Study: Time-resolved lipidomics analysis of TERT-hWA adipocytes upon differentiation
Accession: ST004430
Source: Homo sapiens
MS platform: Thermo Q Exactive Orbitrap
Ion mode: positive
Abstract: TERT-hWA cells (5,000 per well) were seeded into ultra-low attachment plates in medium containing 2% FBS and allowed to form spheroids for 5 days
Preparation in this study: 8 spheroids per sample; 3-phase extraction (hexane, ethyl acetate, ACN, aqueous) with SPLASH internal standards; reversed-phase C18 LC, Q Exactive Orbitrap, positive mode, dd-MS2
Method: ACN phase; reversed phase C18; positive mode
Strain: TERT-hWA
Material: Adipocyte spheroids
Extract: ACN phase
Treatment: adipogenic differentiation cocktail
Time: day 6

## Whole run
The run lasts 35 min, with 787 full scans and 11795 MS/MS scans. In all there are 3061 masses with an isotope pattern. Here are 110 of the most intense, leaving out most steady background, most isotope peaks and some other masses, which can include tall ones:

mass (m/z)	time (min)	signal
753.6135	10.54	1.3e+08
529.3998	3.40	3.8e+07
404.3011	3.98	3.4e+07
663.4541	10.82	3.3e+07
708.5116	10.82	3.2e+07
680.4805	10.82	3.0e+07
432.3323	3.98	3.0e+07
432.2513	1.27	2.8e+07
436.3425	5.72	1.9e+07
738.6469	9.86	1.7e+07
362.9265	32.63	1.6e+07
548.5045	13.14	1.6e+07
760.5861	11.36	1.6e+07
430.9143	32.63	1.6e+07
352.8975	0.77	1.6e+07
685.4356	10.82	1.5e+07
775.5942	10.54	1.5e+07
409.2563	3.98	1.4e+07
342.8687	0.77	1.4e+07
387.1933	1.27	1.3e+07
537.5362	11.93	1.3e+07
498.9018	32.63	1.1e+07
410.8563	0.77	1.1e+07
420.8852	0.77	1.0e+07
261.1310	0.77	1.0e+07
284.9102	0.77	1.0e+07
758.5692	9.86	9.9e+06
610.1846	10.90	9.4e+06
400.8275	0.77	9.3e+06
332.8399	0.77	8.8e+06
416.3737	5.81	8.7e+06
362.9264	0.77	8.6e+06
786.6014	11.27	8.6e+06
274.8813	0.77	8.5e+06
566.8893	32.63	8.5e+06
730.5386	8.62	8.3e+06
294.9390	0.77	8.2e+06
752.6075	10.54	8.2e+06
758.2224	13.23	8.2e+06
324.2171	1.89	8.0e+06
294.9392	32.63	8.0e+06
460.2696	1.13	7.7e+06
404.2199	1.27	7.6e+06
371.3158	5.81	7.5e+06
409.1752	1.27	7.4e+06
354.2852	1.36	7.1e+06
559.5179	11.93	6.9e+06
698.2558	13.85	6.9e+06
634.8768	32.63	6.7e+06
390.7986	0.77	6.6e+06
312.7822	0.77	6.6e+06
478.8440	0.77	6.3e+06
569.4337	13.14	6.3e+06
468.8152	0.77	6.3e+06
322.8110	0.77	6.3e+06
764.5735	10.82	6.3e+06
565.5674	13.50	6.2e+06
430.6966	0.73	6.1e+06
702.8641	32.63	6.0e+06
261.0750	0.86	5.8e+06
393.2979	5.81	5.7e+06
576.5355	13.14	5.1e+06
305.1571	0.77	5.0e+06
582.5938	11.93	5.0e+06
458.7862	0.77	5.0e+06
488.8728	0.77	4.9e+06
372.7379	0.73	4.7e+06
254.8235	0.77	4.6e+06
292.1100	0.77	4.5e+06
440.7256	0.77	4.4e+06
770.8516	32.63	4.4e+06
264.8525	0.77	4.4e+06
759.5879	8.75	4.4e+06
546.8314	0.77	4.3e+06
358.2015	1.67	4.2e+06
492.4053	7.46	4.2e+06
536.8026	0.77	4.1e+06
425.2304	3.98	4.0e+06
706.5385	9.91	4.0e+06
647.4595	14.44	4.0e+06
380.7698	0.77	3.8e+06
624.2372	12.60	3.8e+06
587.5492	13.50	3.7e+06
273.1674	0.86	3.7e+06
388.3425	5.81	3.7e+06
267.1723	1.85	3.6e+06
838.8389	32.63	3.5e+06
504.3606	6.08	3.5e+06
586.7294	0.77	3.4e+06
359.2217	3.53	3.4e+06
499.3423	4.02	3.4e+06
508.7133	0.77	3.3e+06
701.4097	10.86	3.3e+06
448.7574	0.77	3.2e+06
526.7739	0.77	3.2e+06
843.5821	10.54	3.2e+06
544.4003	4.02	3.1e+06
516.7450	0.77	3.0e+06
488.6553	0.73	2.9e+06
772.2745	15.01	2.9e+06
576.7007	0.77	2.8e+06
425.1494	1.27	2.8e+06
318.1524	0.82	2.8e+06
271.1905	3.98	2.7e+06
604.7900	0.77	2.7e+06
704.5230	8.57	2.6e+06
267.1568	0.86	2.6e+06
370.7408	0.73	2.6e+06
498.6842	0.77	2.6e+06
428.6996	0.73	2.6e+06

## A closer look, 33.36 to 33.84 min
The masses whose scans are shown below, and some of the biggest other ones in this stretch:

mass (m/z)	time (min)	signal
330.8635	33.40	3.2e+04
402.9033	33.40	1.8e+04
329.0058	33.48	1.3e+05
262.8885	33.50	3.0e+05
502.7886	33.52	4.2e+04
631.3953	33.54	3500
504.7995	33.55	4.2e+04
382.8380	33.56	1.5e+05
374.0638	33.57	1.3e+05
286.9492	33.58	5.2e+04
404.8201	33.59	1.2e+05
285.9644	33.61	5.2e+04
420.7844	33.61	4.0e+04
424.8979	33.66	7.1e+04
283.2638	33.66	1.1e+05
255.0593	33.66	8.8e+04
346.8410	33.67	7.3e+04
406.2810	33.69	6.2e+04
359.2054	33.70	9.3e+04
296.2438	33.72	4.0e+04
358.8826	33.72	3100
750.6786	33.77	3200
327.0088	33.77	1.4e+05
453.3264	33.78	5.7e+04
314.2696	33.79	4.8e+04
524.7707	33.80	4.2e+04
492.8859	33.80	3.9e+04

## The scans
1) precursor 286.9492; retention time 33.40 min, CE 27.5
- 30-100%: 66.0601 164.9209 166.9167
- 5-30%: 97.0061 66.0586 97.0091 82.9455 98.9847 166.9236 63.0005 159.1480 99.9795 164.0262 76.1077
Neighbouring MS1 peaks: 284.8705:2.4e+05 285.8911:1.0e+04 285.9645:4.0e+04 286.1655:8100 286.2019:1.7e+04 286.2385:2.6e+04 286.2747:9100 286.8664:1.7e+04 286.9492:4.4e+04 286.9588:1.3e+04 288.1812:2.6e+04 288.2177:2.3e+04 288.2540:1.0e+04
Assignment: Reads as inorganic or metal-containing ion. This scan alone may not settle the call. Confidence 0.78. The spectrum may be mixed.

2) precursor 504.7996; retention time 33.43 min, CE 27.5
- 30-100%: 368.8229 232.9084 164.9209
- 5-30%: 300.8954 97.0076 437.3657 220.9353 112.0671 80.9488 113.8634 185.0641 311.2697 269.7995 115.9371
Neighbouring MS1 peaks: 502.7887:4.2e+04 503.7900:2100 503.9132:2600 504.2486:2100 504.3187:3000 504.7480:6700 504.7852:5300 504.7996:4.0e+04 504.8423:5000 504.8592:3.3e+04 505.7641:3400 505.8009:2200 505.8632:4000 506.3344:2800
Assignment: Reads as inorganic or metal-containing ion. Confidence 0.80. The spectrum may be mixed.

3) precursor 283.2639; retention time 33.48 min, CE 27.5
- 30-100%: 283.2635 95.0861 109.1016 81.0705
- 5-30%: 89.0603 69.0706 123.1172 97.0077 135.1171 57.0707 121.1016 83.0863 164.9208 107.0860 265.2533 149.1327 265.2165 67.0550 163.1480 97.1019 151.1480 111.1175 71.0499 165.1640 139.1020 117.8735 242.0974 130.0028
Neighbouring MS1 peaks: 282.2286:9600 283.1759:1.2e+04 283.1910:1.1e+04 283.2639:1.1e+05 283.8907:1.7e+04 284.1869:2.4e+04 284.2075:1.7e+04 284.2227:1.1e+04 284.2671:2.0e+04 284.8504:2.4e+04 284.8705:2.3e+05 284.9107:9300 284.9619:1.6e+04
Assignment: Peaks explained: 109.1016 C8H13+, 95.0861 C7H11+, 81.0705 C6H9+, 69.0706 C5H9+. Ion C18H35O2+, likely [M+H]+ of C18H34O2; structure open. Confidence 0.89.

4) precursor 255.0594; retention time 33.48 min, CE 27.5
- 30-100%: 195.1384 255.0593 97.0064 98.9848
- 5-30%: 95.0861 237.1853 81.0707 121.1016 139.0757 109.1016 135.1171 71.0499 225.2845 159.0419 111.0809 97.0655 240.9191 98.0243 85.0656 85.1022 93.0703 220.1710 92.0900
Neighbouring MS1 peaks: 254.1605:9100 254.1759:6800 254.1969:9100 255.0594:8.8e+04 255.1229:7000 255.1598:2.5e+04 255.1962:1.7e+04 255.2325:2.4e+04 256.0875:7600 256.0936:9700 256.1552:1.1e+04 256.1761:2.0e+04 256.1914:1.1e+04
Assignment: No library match. No confident formula. Fragments with one fitting formula: 98.0243 C4H4NO2+.

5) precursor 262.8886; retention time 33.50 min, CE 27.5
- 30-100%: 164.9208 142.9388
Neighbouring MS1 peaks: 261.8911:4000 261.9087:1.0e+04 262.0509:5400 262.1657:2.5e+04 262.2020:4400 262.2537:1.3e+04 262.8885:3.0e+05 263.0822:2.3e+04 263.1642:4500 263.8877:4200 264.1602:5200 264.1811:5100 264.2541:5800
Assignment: Reads as inorganic or metal-containing ion. Confidence 0.80.

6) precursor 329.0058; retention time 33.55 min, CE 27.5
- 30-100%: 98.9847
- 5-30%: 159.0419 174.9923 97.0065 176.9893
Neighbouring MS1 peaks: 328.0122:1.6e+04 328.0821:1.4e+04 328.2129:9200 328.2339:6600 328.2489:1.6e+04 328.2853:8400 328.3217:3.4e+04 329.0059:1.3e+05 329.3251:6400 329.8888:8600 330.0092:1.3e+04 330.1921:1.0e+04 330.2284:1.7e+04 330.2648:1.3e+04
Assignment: Best ion formula, uncertain: C9H19Cl3O4P+. The selected precursor is its M+2 isotope peak.

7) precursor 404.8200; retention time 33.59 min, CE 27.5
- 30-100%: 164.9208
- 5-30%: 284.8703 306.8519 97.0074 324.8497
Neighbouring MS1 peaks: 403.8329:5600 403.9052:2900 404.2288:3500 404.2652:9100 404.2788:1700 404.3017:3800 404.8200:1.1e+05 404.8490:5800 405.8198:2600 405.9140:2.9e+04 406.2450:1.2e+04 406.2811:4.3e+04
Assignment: Reads as inorganic or metal-containing ion. Confidence 0.80.

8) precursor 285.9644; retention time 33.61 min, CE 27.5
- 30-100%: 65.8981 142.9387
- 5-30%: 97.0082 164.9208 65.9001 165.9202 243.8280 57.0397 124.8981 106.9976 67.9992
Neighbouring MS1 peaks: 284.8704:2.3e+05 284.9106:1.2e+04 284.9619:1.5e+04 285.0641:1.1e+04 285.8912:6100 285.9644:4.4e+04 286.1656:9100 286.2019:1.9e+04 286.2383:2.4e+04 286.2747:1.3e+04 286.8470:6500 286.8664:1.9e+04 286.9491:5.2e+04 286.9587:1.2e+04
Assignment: Reads as inorganic or metal-containing ion. Confidence 0.80. The spectrum may be mixed.

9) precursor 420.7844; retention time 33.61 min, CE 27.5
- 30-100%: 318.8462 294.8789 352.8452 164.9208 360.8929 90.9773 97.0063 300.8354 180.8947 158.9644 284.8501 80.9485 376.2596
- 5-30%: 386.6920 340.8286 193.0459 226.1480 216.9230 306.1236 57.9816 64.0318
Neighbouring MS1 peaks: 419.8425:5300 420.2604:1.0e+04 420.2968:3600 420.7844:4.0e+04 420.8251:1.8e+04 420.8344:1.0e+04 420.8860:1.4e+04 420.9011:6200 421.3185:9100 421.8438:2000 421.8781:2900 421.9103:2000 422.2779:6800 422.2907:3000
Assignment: Reads as inorganic or metal-containing ion. Confidence 0.80. The spectrum may be mixed.

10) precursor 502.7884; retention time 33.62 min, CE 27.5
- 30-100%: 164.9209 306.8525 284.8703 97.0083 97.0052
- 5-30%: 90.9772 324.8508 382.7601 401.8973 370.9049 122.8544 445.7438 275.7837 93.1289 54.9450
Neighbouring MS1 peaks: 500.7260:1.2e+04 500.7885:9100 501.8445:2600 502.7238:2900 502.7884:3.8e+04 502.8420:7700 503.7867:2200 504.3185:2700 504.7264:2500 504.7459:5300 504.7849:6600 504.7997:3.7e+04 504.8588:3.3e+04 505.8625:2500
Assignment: Reads as inorganic or metal-containing ion. Confidence 0.80.

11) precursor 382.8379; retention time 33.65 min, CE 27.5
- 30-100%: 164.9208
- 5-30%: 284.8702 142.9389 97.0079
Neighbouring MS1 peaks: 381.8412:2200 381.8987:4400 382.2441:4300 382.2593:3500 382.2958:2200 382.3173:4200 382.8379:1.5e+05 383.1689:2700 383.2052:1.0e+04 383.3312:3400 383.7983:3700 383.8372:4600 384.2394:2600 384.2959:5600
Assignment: Reads as inorganic or metal-containing ion. Confidence 0.80.

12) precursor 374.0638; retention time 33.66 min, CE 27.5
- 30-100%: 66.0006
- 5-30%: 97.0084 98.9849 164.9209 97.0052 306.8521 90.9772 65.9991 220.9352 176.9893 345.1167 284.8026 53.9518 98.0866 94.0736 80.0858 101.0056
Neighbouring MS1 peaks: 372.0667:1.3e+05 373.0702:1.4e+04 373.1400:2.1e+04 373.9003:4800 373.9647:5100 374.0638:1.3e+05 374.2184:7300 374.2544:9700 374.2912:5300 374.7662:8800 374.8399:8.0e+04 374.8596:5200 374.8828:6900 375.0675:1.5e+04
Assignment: Reads as inorganic or metal-containing ion. This scan alone may not settle the call. Confidence 0.78.

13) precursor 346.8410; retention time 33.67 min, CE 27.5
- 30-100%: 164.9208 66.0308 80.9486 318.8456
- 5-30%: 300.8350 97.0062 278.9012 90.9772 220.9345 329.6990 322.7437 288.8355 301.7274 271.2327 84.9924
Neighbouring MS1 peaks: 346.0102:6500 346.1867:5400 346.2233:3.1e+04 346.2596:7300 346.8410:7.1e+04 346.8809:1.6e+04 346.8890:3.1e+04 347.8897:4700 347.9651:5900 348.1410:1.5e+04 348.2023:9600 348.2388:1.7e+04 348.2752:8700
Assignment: Reads as inorganic or metal-containing ion. Confidence 0.80.

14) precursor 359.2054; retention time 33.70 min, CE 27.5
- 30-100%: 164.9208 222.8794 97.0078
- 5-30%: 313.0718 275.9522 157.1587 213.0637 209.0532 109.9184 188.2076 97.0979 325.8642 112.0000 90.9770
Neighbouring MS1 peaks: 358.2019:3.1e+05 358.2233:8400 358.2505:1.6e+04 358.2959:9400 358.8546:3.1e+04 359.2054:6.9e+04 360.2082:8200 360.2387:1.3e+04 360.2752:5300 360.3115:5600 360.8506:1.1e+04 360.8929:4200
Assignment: The ion is C21H28NO4+. The selected precursor is its M+1 isotope peak.

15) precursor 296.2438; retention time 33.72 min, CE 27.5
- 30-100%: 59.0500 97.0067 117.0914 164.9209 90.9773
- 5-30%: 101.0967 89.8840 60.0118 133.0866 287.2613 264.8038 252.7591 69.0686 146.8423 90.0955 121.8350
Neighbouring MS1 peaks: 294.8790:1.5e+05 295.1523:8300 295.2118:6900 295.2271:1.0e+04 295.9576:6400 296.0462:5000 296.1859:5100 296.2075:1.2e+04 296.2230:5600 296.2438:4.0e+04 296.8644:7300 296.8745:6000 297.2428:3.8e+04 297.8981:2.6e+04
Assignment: Best ion formula, uncertain: C14H34NO5+. The call may need more than this one scan. Some main peaks are unassigned, so the spectrum may be mixed. The spectrum may be mixed.

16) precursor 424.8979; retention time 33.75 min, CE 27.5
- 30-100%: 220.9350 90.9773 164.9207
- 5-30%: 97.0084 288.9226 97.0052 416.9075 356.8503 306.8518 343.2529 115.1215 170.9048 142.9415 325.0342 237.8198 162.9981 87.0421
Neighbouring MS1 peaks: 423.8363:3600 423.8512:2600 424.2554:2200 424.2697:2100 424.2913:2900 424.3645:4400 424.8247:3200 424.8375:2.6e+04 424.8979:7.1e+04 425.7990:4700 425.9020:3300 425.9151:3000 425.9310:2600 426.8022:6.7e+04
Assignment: Reads as inorganic or metal-containing ion. This scan alone may not settle the call. Confidence 0.78.

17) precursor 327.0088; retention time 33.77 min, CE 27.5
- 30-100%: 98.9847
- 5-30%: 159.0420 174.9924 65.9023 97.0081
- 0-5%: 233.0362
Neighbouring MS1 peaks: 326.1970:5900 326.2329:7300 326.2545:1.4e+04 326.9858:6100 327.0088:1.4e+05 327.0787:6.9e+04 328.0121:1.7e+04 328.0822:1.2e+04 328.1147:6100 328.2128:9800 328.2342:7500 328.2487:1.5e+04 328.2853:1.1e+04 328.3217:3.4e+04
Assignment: Best ion formula, uncertain: C9H19Cl3O4P+.

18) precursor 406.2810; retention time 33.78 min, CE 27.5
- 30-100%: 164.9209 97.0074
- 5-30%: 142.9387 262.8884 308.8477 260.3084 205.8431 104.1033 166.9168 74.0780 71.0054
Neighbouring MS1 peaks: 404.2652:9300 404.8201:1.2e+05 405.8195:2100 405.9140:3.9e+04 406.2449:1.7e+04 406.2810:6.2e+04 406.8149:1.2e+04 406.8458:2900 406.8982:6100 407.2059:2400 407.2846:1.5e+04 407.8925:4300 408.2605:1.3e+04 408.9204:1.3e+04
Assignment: Best ion formula, uncertain: C20H40NO7+. The call may need more than this one scan. Some main peaks are unassigned, so the spectrum may be mixed.

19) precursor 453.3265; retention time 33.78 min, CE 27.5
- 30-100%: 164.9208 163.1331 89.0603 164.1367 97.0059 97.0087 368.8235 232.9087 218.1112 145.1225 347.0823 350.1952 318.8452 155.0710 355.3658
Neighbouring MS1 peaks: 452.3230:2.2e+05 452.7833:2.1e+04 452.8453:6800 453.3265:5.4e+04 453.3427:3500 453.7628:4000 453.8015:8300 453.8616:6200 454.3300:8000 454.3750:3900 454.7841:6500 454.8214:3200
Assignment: Best ion formula, uncertain: C22H46NO8+. The selected precursor is its M+1 isotope peak.

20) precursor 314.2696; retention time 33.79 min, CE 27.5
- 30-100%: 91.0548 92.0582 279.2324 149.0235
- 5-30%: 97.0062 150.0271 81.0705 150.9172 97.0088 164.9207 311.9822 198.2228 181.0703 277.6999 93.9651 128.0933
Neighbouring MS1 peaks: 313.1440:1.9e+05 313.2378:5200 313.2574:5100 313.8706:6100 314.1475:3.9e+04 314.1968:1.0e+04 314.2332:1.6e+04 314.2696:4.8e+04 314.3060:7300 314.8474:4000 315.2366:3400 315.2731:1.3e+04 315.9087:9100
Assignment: Fragments: 279.2324 C18H31O2+, 91.0548 C7H7+, 81.0705 C6H9+. Tentatively the lipid FA 18:2;O (C18H32O3, [M+NH4]+). Confidence 0.51. The spectrum may be mixed.

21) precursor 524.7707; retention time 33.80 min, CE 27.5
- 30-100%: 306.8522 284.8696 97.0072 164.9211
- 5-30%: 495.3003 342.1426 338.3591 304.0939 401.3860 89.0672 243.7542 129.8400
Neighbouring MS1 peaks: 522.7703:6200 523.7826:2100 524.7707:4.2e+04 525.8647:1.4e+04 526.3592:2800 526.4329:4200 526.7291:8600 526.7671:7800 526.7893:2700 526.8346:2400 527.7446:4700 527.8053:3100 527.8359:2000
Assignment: Reads as inorganic or metal-containing ion. Confidence 0.80.

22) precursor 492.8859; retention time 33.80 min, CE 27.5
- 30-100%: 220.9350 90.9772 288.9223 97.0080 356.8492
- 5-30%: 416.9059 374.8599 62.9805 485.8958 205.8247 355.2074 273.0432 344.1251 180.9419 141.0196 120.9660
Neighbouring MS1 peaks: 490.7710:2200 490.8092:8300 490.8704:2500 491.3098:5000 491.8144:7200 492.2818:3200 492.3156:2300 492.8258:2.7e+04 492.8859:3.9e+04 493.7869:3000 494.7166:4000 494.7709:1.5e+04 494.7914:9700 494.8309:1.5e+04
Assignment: Reads as inorganic or metal-containing ion. Confidence 0.80.

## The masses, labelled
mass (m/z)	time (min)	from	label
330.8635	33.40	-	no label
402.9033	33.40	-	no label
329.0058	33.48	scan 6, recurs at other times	perhaps an isotope peak of C9H19Cl3O4P+ (perhaps background, or a peak's tail)
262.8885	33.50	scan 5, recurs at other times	probably an inorganic or metal-containing ion (perhaps background, or a peak's tail)
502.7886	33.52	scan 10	probably an inorganic or metal-containing ion
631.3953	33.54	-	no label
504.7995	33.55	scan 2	probably an inorganic or metal-containing ion
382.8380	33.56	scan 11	probably an inorganic or metal-containing ion
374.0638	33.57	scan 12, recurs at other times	probably an inorganic or metal-containing ion (perhaps background, or a peak's tail)
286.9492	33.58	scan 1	probably an inorganic or metal-containing ion
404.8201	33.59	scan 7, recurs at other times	probably an inorganic or metal-containing ion (perhaps background, or a peak's tail)
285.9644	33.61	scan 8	probably an inorganic or metal-containing ion
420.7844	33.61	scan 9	probably an inorganic or metal-containing ion
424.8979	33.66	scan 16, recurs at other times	probably an inorganic or metal-containing ion (perhaps background, or a peak's tail)
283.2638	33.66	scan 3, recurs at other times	probably C18H34O2 [M+H]+ (perhaps background, or a peak's tail)
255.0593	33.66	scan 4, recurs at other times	no label (perhaps background, or a peak's tail)
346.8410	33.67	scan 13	probably an inorganic or metal-containing ion
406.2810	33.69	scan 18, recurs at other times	tentatively C20H40NO7+ (the spectrum may be mixed) (perhaps background, or a peak's tail)
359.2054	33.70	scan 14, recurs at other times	perhaps an isotope peak of C21H28NO4+ (perhaps background, or a peak's tail)
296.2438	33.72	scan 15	tentatively C14H34NO5+ (the spectrum may be mixed)
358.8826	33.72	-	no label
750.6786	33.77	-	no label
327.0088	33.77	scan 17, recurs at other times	tentatively C9H19Cl3O4P+ (perhaps background, or a peak's tail)
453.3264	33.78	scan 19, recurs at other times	perhaps an isotope peak of C22H46NO8+ (perhaps background, or a peak's tail)
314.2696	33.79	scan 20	tentatively FA 18:2;O, C18H32O3 [M+NH4]+ (the spectrum may be mixed)
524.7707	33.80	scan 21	probably an inorganic or metal-containing ion
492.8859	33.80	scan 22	probably an inorganic or metal-containing ion